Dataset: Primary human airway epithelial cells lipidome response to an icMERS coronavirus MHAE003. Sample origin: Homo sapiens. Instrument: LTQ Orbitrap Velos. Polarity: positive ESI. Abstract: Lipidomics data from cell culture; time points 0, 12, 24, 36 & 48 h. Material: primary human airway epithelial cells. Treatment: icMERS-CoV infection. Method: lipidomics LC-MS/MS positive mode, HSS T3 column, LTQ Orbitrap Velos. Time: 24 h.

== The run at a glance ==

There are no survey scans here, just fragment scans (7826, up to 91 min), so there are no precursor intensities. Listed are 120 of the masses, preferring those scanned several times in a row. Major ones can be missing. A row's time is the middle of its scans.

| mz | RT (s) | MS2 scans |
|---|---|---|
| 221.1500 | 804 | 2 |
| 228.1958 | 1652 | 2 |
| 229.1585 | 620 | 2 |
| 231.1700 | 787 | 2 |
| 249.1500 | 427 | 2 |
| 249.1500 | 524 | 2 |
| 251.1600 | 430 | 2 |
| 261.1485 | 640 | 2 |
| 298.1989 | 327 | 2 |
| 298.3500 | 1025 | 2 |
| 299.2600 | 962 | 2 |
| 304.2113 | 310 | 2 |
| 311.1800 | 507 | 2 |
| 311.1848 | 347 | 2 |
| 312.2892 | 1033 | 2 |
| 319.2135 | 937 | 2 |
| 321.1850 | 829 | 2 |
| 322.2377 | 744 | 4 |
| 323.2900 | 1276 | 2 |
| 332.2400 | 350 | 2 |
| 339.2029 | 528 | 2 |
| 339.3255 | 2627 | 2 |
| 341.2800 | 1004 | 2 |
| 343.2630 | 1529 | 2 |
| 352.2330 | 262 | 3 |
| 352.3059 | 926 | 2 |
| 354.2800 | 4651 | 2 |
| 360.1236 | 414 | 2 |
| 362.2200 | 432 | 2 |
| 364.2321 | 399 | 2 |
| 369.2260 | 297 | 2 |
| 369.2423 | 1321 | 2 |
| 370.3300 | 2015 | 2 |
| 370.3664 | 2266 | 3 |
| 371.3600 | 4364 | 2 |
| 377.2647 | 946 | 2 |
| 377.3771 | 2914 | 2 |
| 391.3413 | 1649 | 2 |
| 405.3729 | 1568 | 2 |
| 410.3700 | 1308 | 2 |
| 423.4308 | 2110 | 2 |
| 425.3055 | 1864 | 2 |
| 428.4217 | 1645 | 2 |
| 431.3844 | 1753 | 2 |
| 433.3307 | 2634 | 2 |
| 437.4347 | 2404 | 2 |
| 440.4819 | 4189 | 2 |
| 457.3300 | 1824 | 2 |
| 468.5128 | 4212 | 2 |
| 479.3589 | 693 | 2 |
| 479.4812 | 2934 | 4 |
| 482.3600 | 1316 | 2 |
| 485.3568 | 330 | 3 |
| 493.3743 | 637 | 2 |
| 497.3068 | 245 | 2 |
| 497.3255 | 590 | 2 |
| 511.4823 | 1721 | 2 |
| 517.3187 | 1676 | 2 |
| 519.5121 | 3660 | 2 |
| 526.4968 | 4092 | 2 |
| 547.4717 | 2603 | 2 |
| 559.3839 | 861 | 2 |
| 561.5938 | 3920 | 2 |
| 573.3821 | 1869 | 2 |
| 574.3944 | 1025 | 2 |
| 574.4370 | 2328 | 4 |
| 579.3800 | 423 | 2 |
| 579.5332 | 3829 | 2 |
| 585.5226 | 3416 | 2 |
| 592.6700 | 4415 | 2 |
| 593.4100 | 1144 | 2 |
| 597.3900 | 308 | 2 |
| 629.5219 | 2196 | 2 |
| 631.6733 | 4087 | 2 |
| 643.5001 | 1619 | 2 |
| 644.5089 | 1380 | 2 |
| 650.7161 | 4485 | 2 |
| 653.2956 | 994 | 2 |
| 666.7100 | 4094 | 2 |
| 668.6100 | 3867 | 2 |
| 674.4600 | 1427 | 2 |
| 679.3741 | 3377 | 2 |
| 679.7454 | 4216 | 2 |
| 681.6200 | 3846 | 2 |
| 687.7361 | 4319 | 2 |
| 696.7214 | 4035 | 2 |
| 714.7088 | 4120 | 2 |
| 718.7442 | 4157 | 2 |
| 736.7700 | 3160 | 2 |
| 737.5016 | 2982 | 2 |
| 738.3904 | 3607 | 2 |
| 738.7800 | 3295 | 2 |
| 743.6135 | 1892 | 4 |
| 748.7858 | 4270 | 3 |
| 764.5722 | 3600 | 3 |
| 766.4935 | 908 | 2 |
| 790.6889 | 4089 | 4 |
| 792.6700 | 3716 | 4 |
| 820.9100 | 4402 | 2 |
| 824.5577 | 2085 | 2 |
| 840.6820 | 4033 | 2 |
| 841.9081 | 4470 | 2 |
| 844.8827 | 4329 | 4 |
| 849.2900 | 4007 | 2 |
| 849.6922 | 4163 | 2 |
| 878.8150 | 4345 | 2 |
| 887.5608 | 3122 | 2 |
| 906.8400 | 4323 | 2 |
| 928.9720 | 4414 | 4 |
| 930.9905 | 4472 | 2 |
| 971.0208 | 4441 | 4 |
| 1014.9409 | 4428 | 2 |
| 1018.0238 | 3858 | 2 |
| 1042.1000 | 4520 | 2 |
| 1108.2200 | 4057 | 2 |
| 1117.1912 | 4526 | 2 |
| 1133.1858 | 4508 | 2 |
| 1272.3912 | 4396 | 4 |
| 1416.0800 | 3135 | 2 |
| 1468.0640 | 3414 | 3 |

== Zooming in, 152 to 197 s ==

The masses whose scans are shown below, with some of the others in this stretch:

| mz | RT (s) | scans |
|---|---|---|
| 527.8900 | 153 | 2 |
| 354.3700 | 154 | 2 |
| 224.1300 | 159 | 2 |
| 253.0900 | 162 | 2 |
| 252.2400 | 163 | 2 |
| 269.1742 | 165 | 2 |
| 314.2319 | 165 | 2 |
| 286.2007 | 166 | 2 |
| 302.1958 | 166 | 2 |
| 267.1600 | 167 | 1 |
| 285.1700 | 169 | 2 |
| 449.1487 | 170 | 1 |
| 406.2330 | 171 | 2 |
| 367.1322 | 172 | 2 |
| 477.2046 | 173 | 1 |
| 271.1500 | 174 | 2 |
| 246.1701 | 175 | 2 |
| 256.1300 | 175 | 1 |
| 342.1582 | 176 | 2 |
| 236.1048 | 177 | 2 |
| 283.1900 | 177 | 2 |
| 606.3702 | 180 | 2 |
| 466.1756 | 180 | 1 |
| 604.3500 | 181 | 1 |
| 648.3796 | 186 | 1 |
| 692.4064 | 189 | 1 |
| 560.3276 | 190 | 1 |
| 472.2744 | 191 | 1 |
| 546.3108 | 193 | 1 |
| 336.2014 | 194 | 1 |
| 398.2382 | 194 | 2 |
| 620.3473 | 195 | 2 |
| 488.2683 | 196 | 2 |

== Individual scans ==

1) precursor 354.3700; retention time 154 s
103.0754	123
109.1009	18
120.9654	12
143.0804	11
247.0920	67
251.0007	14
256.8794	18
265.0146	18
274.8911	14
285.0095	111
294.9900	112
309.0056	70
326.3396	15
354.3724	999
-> Losses from the precursor: C2H4 to 326.3396. Low-mass fragments fit 109.1009 C8H13+.

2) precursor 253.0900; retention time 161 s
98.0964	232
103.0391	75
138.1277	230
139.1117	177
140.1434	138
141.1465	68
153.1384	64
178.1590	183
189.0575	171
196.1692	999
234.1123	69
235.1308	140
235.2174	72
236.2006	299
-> Low-mass fragments fit 103.0391 C4H7O3+.

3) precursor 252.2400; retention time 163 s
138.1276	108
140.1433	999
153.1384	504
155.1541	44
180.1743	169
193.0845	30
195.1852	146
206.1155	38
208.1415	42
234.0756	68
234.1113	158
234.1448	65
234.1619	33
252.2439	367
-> Likely formula C15H29N3 ([M+H]+, ion C15H30N3+).
Fragment ions: 252.2439 C15H30N3+ (precursor); 195.1852 C12H23N2+ (C3H7N lost); 180.1743 C12H22N+ (C3H8N2 lost); 155.1541 C9H19N2+ (C6H11N lost); 153.1384 C9H17N2+ (C6H13N lost); 140.1433 C9H18N+; 138.1276 C9H16N+

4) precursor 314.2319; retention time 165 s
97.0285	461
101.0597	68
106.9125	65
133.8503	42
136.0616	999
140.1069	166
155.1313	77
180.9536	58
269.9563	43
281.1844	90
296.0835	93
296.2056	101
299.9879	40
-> Tentative composition C17H32NO4+. This scan alone may not settle the call.

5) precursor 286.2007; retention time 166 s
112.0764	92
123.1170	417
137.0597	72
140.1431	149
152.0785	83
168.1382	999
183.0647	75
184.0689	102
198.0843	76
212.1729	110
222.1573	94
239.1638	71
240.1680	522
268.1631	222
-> Composition C15H28NO4+; not identified further. This scan alone may not settle the call.
Fragment ions: 239.1638 C14H23O3+ (CH5NO lost); 168.1382 C10H18NO+; 140.1431 C9H18N+; 137.0597 C8H9O2+; 123.1170 C9H15+; 112.0764 C6H10NO+

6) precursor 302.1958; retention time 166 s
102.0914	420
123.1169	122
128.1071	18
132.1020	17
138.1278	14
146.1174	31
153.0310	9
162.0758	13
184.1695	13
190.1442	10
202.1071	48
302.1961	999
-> [M+H]+ of C15H27NO5; a weak lead is CC1(C)CC(OC(=O)CCC(=O)O)CC(C)(C)N1CCO or something close to it.
Fragment ions: 302.1961 C15H28NO5+ (precursor); 202.1071 C9H16NO4+; 146.1174 C7H16NO2+; 128.1071 C7H14NO+; 123.1169 C9H15+; 102.0914 C5H12NO+

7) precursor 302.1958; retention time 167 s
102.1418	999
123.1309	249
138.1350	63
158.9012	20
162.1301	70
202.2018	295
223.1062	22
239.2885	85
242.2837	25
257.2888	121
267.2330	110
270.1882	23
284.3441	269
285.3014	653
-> Composition C15H28NO5+; not identified further. This scan alone may not settle the call. Much of the strong signal is not assigned to this ion.

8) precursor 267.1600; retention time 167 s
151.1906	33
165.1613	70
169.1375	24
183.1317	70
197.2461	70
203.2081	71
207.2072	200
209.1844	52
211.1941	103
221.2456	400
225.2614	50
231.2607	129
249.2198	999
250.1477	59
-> Tentative composition C15H23O4+. This scan alone may not settle the call. Much of the strong signal is not assigned to this ion.

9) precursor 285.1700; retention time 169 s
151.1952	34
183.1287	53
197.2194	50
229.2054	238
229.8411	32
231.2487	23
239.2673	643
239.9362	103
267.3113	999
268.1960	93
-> Composition C15H25O5+; not identified further. This scan alone may not settle the call. Much of the strong signal is not assigned to this ion.

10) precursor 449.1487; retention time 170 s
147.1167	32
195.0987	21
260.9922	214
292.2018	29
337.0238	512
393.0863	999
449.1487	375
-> Tentative composition C19H31O8P2+. This scan alone may not settle the call.
Chance of each structure for C19H30O8P2 [M+H]+: CC(C)(C)c1ccc(OP2(=O)OCC3(COP(=O)(O)OC3)CO2)c(C(C)(C)C)c1 32%; other 68%
Fragment ions: 449.1487 C19H31O8P2+ (precursor); 393.0863 C15H23O8P2+ (C4H8 lost); 337.0238 C11H15O8P2+; 260.9922 C5H11O8P2+

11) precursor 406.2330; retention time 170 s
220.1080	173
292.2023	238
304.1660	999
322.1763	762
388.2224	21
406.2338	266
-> Formula candidates: C21H32N3O5+, score 0.65. If right, neutral C21H31N3O5, [M+H]+. Under C21H32N3O5+: assigned ions: 322.1763 C16H24N3O4+, 304.1660 C16H22N3O3+, 292.2023 C16H26N3O2+, 220.1080 C11H14N3O2+.

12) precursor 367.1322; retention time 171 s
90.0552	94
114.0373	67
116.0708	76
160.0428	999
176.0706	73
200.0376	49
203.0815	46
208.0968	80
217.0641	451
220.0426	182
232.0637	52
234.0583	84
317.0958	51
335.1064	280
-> [M+H]+ of C17H22N2O5S, probably COC(=O)C(NC(=O)Cc1ccccc1)C1NC(C(=O)O)C(C)(C)S1. Class: Carboxylic acids and derivatives.
Chance of each structure for C17H22N2O5S [M+H]+: COC(=O)C(NC(=O)Cc1ccccc1)C1NC(C(=O)O)C(C)(C)S1 72%; other 28%
Fragment ions: 335.1064 C16H19N2O4S+ (CH4O lost); 317.0958 C16H17N2O3S+; 234.0583 C12H12NO2S+; 232.0637 C9H14NO4S+ from *C(C(=O)OC)C1NC(C(=O)O)C(C)(C)S1; 220.0426 C11H10NO2S+; 208.0968 C11H14NO3+ from *C(NC(=O)Cc1ccccc1)C(=O)OC; 203.0815 C11H11N2O2+; 200.0376 C8H10NO3S+; 176.0706 C10H10NO2+; 160.0428 C6H10NO2S+ from *C1NC(C(=O)O)C(C)(C)S1; 116.0708 C5H10NO2+; 114.0373 C5H8NS+; 90.0552 C3H8NO2+

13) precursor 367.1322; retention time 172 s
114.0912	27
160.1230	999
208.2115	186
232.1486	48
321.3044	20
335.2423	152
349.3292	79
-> Composition C17H23N2O5S+; not identified further. This scan alone may not settle the call. Much of the strong signal is not assigned to this ion.

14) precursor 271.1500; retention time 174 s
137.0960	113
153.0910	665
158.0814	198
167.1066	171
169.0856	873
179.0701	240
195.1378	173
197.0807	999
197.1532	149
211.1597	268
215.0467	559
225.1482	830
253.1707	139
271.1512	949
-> No annotation.

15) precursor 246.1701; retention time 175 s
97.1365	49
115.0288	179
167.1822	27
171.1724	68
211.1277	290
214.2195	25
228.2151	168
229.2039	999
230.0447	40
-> Tentative composition C12H24NO4+. This scan alone may not settle the call. Much of the strong signal is not assigned to this ion.

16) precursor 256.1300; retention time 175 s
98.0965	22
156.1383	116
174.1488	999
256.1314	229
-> Formula candidates: C11H23KNO3+, score 0.08.

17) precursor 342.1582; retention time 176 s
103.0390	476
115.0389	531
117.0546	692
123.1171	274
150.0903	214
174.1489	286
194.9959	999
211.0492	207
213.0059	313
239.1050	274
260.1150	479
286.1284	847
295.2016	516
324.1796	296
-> Low-mass fragments fit 123.1171 C9H15+, 117.0546 C5H9O3+, 115.0389 C5H7O3+, 103.0390 C4H7O3+.

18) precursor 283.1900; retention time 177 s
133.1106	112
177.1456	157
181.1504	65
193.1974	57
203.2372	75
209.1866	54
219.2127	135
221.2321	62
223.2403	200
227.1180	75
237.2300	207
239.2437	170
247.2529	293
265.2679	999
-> Composition C16H27O4+; not identified further. This scan alone may not settle the call. Much of the strong signal is not assigned to this ion.

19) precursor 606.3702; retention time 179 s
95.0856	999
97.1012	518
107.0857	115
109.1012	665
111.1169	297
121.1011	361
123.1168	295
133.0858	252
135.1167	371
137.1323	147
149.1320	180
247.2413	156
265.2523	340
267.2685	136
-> Low-mass fragments fit 149.1320 C11H17+, 137.1323 C10H17+, 135.1167 C10H15+, 123.1168 C9H15+, 121.1011 C9H13+, 111.1169 C8H15+, 109.1012 C8H13+, 107.0857 C8H11+, 97.1012 C7H13+, 95.0856 C7H11+.

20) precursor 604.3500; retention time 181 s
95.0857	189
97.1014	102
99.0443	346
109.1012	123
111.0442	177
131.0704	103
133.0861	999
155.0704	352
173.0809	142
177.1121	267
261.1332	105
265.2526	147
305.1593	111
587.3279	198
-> Likely formula C26H50O14 ([M+NH4]+, ion C26H54NO14+).
Fragment ions: 587.3279 C26H51O14+ (NH3 lost); 305.1593 C14H25O7+; 265.2526 C18H33O+; 261.1332 C12H21O6+; 177.1121 C8H17O4+; 173.0809 C8H13O4+; 155.0704 C8H11O3+; 133.0861 C6H13O3+; 131.0704 C6H11O3+; 111.0442 C6H7O2+; 109.1012 C8H13+; 99.0443 C5H7O2+; 97.1014 C7H13+; 95.0857 C7H11+

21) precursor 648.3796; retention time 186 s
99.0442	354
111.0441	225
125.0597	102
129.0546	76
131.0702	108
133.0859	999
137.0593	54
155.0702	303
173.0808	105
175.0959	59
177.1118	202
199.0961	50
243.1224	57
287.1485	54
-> Likely formula C28H54O15 ([M+NH4]+, ion C28H58NO15+).
Fragment ions: 287.1485 C14H23O6+; 243.1224 C12H19O5+; 199.0961 C10H15O4+; 177.1118 C8H17O4+; 175.0959 C8H15O4+; 173.0808 C8H13O4+; 155.0702 C8H11O3+; 137.0593 C8H9O2+; 133.0859 C6H13O3+; 131.0702 C6H11O3+; 129.0546 C6H9O3+; 125.0597 C7H9O2+; 111.0441 C6H7O2+; 99.0442 C5H7O2+

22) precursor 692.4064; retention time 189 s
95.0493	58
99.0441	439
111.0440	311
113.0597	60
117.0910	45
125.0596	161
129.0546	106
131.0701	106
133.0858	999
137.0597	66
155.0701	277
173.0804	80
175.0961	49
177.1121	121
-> Tentative composition C30H62NO16+.
Fragment ions: 177.1121 C8H17O4+; 175.0961 C8H15O4+; 173.0804 C8H13O4+; 155.0701 C8H11O3+; 137.0597 C8H9O2+; 133.0858 C6H13O3+; 131.0701 C6H11O3+; 129.0546 C6H9O3+; 125.0596 C7H9O2+; 117.0910 C6H13O2+; 113.0597 C6H9O2+; 111.0440 C6H7O2+; 99.0441 C5H7O2+; 95.0493 C6H7O+

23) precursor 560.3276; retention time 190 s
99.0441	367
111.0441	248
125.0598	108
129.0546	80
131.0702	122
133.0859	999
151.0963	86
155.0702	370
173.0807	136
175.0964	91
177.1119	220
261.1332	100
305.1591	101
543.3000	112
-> Likely formula C24H46O13 ([M+NH4]+, ion C24H50NO13+).
Fragment ions: 543.3000 C24H47O13+ (NH3 lost); 305.1591 C14H25O7+; 261.1332 C12H21O6+; 177.1119 C8H17O4+; 175.0964 C8H15O4+; 173.0807 C8H13O4+; 155.0702 C8H11O3+; 151.0963 C6H15O4+; 133.0859 C6H13O3+; 131.0702 C6H11O3+; 129.0546 C6H9O3+; 125.0598 C7H9O2+; 111.0441 C6H7O2+; 99.0441 C5H7O2+

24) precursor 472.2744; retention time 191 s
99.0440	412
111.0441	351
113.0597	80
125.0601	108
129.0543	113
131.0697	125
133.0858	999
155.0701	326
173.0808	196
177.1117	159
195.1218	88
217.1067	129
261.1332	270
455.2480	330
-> Likely formula C20H38O11 ([M+NH4]+, ion C20H42NO11+).
Fragment ions: 455.2480 C20H39O11+ (NH3 lost); 217.1067 C10H17O5+; 195.1218 C8H19O5+; 177.1117 C8H17O4+; 173.0808 C8H13O4+; 155.0701 C8H11O3+; 133.0858 C6H13O3+; 131.0697 C6H11O3+; 129.0543 C6H9O3+; 125.0601 C7H9O2+; 113.0597 C6H9O2+; 111.0441 C6H7O2+; 99.0440 C5H7O2+

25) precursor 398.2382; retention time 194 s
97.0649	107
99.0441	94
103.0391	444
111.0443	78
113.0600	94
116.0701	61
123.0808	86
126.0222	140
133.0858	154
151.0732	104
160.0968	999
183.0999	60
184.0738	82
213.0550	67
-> Tentative composition C17H36NO9+. Another ion of the same compound would help confirm this.
Fragment ions: 160.0968 C7H14NO3+; 133.0858 C6H13O3+; 123.0808 C8H11O+; 113.0600 C6H9O2+; 111.0443 C6H7O2+; 103.0391 C4H7O3+; 99.0441 C5H7O2+; 97.0649 C6H9O+

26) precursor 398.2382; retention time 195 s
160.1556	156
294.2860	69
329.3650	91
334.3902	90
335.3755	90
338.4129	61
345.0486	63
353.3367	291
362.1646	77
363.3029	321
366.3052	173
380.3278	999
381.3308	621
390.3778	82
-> Tentative composition C17H36NO9+. Another ion of the same compound would help confirm this. Much of the strong signal is not assigned to this ion.

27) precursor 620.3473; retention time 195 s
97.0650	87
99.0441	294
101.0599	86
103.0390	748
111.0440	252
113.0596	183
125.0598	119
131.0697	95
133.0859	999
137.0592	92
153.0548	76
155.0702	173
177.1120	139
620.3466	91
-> Formula candidates: C26H54NO15+, score 0.13. Low-mass fragments fit 153.0548 C8H9O3+, 103.0390 C4H7O3+, 101.0599 C5H9O2+, 97.0650 C6H9O+.

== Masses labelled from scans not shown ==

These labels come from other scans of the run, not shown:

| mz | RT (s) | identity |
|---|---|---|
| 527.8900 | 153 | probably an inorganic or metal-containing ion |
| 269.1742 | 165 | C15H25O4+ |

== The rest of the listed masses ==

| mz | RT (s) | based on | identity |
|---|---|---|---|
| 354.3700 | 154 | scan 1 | not assigned |
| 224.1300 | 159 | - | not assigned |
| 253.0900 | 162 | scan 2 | not assigned |
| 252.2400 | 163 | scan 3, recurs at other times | probably C15H29N3 [M+H]+ (perhaps background, or a peak's tail) |
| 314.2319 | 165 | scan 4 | tentatively C17H32NO4+ |
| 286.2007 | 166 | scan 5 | probably C15H28NO4+ |
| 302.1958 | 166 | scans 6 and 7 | tentatively CC1(C)CC(OC(=O)CCC(=O)O)CC(C)(C)N1CCO or an isomer, C15H27NO5 [M+H]+, usually a lab contaminant |
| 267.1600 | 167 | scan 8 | tentatively C15H23O4+ (the spectrum may be mixed) |
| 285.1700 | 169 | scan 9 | probably C15H25O5+ (the spectrum may be mixed) |
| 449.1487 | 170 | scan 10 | tentatively C19H31O8P2+ |
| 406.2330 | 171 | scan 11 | not assigned |
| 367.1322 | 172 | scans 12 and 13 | likely COC(=O)C(NC(=O)Cc1ccccc1)C1NC(C(=O)O)C(C)(C)S1, C17H22N2O5S [M+H]+ |
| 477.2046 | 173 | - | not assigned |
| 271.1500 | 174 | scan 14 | not assigned |
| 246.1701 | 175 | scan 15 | tentatively C12H24NO4+ (the spectrum may be mixed) |
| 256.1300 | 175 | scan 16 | not assigned |
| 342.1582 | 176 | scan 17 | not assigned |
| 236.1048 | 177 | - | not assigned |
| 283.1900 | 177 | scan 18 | probably C16H27O4+ (the spectrum may be mixed) |
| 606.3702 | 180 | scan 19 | not assigned |
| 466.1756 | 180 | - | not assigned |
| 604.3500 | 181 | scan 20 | probably C26H50O14 [M+NH4]+ |
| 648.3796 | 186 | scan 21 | probably C28H54O15 [M+NH4]+ |
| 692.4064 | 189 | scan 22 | tentatively C30H62NO16+ |
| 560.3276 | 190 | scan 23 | probably C24H46O13 [M+NH4]+ |
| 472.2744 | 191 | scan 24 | probably C20H38O11 [M+NH4]+ |
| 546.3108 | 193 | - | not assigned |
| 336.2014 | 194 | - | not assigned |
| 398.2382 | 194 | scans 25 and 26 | tentatively C17H36NO9+ |
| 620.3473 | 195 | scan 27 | not assigned |
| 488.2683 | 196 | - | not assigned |